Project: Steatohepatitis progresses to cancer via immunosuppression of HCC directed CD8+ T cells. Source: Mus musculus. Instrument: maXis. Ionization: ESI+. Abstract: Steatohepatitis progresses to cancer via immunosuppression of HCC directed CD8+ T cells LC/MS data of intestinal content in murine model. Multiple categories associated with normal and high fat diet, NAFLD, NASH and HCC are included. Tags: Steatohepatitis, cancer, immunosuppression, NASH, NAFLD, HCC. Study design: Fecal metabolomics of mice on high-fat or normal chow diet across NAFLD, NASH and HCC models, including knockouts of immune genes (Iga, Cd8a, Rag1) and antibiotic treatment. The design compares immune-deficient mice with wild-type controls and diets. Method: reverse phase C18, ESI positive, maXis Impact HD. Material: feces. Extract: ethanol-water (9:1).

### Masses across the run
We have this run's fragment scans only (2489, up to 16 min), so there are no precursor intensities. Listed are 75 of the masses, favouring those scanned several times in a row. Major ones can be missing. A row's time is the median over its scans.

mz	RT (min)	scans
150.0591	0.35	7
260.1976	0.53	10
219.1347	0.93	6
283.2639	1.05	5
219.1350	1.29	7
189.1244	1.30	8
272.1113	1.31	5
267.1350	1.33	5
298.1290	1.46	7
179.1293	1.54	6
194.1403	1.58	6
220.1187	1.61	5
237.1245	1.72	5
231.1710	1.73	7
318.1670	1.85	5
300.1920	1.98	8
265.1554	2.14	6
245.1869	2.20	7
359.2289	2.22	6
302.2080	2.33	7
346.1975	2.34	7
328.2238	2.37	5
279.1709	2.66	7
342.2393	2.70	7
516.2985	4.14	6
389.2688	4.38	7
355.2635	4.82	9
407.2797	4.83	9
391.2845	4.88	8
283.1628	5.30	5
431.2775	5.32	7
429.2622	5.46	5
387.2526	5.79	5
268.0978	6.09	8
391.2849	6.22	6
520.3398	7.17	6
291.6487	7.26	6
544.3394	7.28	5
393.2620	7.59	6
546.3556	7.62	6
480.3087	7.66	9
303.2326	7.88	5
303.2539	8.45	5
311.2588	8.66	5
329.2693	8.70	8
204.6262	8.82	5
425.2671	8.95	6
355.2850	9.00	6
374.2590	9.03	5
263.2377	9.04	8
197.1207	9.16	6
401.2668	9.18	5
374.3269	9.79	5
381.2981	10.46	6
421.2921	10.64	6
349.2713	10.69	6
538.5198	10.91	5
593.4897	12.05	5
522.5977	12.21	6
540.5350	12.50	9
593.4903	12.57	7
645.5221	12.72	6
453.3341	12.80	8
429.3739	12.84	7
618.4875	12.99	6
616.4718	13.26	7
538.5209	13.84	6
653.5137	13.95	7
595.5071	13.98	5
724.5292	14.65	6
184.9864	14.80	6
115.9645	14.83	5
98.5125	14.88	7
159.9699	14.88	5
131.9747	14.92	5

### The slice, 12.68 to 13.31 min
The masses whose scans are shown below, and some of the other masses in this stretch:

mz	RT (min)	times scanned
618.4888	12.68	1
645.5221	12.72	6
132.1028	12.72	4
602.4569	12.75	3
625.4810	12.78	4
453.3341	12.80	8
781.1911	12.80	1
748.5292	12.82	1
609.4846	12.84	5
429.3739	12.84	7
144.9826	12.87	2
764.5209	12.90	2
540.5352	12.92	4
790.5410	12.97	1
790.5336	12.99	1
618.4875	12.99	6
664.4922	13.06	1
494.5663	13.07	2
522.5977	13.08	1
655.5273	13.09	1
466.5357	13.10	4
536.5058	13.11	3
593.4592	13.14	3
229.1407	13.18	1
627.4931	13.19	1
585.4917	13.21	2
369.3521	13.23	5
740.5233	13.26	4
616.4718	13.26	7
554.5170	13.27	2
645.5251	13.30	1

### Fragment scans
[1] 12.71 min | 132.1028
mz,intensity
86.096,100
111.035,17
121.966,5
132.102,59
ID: Ion C6H14NO2+, likely [M+H]+ of C6H13NO2; structure open.

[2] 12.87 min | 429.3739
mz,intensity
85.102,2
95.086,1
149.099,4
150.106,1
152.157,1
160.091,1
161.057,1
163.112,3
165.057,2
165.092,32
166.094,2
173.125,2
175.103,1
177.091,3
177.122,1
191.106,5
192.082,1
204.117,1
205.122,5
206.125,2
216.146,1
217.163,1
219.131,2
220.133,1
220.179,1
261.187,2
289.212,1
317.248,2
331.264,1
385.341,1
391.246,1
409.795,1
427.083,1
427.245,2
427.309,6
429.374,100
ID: Fragments: 205.122 C13H17O2+, 165.092 C10H13O2+. Composition C29H49O2+; not identified further.

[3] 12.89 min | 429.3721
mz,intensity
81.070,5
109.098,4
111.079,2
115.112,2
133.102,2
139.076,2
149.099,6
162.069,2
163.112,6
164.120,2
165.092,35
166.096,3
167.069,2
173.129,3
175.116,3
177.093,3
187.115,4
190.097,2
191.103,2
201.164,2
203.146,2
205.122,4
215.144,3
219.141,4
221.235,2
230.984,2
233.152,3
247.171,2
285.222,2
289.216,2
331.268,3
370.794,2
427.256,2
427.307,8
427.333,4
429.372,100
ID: Assigned ions: 165.092 C10H13O2+, 163.112 C11H15O+, 81.070 C6H9+. Composition C29H49O2+; not identified further.

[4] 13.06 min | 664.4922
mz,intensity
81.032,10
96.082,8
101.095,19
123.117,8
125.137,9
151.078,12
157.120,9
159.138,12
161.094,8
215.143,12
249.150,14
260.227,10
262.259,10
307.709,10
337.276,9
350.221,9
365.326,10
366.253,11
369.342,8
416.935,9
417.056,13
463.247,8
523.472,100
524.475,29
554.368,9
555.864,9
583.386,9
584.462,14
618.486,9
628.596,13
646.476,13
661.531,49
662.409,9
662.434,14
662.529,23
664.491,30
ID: Assigned ions: 584.462 C30H67NO7P+, 523.472 C33H63O4+, 249.150 C15H21O3+. Level 3: PE 30:0 | C35H70NO8P | [M+H]+.

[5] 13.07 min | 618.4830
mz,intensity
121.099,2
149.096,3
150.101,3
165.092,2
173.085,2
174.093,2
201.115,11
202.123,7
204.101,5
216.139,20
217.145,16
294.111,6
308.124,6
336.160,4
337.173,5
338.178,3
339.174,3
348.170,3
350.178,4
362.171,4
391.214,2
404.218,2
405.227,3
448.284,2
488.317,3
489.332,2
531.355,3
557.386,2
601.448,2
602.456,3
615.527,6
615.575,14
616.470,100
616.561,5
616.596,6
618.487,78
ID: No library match. Tentative formulas, best first: C34H69NO6P+, score 0.14.

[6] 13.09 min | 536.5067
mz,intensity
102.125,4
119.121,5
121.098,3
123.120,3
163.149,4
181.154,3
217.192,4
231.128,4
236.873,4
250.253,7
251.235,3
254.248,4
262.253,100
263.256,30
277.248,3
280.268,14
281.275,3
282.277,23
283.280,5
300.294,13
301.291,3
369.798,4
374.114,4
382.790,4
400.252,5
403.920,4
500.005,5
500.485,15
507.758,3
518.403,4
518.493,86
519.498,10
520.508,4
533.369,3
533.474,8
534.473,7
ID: Fragment formulas: 518.493 C34H64NO2+, 500.485 C34H62NO+, 262.253 C18H32N+, 250.253 C17H32N+. Ion C34H66NO3+, likely [M+H]+ of C34H65NO3; structure open.

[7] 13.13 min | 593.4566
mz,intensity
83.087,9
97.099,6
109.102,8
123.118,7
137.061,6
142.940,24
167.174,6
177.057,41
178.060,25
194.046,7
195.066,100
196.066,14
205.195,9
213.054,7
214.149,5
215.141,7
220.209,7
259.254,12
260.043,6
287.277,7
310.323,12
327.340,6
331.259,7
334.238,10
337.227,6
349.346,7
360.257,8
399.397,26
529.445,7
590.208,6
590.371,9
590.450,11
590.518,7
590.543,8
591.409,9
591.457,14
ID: Fragment formulas: 399.397 C29H51+, 195.066 C10H11O4+, 83.087 C6H11+. Best ion formula, uncertain: C39H61O4+.

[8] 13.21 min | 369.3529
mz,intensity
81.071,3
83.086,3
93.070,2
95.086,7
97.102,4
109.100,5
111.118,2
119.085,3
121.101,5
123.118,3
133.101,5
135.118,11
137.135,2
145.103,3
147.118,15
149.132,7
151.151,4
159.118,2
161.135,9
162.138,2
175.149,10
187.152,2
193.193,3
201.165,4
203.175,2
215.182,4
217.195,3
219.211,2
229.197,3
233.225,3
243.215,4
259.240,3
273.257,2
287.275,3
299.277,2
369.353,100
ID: Peaks explained: 175.149 C13H19+, 147.118 C11H15+, 135.118 C10H15+. Composition C27H45+; not identified further.

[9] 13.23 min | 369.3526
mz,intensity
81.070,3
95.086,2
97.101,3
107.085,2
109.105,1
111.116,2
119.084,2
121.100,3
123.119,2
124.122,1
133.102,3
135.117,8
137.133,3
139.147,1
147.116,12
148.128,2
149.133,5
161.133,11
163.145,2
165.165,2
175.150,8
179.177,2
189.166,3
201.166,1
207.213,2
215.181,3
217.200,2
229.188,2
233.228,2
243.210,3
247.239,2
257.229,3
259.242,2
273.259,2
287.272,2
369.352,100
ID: Fragments: 161.133 C12H17+, 147.116 C11H15+. Composition C27H45+; not identified further. Class: Steroids and steroid derivatives.

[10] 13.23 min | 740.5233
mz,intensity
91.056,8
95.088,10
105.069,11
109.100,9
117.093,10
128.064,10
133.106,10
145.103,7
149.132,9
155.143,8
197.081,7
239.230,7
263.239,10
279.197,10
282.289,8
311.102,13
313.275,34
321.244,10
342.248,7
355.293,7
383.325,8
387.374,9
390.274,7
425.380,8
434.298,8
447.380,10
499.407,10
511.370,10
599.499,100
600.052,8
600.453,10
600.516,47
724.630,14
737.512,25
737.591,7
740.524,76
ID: Lipid: PE 36:4 (C41H74NO8P, [M+H]+).

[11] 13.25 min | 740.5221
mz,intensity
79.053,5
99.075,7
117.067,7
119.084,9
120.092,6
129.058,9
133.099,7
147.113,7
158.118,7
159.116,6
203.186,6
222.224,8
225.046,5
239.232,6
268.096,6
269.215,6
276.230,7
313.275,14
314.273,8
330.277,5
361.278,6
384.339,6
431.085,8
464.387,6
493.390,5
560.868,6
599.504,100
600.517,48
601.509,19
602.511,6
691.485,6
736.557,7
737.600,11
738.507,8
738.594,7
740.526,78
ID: Fragments: 599.504 C39H67O4+, 464.387 C25H55NO4P+, 313.275 C19H37O3+, 222.224 C15H28N+, 159.116 C12H15+, 158.118 C8H16NO2+. Fragments are those of a phosphatidylethanolamine. Mass fits PE 36:4, C41H74NO8P, as [M+H]+.

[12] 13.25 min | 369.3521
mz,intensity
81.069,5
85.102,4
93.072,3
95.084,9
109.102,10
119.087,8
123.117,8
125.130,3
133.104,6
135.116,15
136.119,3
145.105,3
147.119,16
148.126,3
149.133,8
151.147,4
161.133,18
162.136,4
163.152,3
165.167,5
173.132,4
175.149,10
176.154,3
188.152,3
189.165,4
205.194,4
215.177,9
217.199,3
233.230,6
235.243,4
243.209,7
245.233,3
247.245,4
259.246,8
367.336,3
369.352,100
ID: Assigned ions: 175.149 C13H19+, 161.133 C12H17+, 147.119 C11H15+, 135.116 C10H15+, 123.117 C9H15+, 109.102 C8H13+. Composition C27H45+; not identified further.

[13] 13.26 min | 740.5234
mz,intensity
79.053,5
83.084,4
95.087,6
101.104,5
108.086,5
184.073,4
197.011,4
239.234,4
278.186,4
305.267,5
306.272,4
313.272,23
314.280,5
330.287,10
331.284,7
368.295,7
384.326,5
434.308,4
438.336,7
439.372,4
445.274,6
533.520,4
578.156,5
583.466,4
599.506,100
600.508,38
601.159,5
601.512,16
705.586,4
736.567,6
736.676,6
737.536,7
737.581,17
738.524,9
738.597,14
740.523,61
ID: Level 3: PE 36:4 | C41H74NO8P | [M+H]+.

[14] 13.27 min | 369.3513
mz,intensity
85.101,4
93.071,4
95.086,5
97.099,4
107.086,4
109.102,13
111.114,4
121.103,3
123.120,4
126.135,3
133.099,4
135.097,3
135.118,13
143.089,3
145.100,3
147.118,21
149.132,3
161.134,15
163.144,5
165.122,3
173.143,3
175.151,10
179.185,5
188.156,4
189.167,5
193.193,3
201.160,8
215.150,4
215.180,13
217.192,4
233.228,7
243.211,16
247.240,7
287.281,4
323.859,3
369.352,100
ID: Peaks explained: 243.211 C18H27+, 147.118 C11H15+. Composition C27H45+; not identified further.

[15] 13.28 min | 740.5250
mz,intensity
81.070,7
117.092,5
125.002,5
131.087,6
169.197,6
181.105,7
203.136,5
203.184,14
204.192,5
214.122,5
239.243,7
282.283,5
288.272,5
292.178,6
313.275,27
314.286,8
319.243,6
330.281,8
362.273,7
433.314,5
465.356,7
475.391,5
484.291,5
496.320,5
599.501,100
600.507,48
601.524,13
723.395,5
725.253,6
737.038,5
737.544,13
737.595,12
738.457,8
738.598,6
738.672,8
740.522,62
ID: Fragment formulas: 601.524 C39H69O4+, 330.281 C22H36NO+, 313.275 C19H37O3+. Level 3: PE 36:4 | C41H74NO8P | [M+H]+. Sum composition; the individual chains are not resolved.

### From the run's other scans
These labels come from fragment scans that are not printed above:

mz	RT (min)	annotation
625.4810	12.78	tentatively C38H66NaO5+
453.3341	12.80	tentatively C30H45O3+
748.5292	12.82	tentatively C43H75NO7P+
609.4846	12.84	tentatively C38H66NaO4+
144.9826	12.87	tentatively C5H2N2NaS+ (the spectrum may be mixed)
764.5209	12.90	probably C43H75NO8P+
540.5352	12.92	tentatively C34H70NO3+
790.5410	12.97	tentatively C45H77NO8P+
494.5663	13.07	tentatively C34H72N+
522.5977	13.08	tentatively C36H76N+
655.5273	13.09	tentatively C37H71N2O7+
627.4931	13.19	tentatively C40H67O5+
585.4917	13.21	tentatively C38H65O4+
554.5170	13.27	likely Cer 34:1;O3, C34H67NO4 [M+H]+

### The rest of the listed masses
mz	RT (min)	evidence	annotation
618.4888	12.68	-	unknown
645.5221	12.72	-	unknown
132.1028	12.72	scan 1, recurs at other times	probably C6H13NO2 [M+H]+ (perhaps background, or a peak's tail)
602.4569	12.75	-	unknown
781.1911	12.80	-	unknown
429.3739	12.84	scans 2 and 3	C29H49O2+
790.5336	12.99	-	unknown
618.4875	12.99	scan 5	unknown
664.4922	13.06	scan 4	PE 30:0, C35H70NO8P [M+H]+
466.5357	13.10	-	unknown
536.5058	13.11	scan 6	probably C34H65NO3 [M+H]+
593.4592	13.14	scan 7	tentatively C39H61O4+
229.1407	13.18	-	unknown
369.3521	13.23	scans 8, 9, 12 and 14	C27H45+
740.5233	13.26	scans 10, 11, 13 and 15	PE 36:4, C41H74NO8P [M+H]+
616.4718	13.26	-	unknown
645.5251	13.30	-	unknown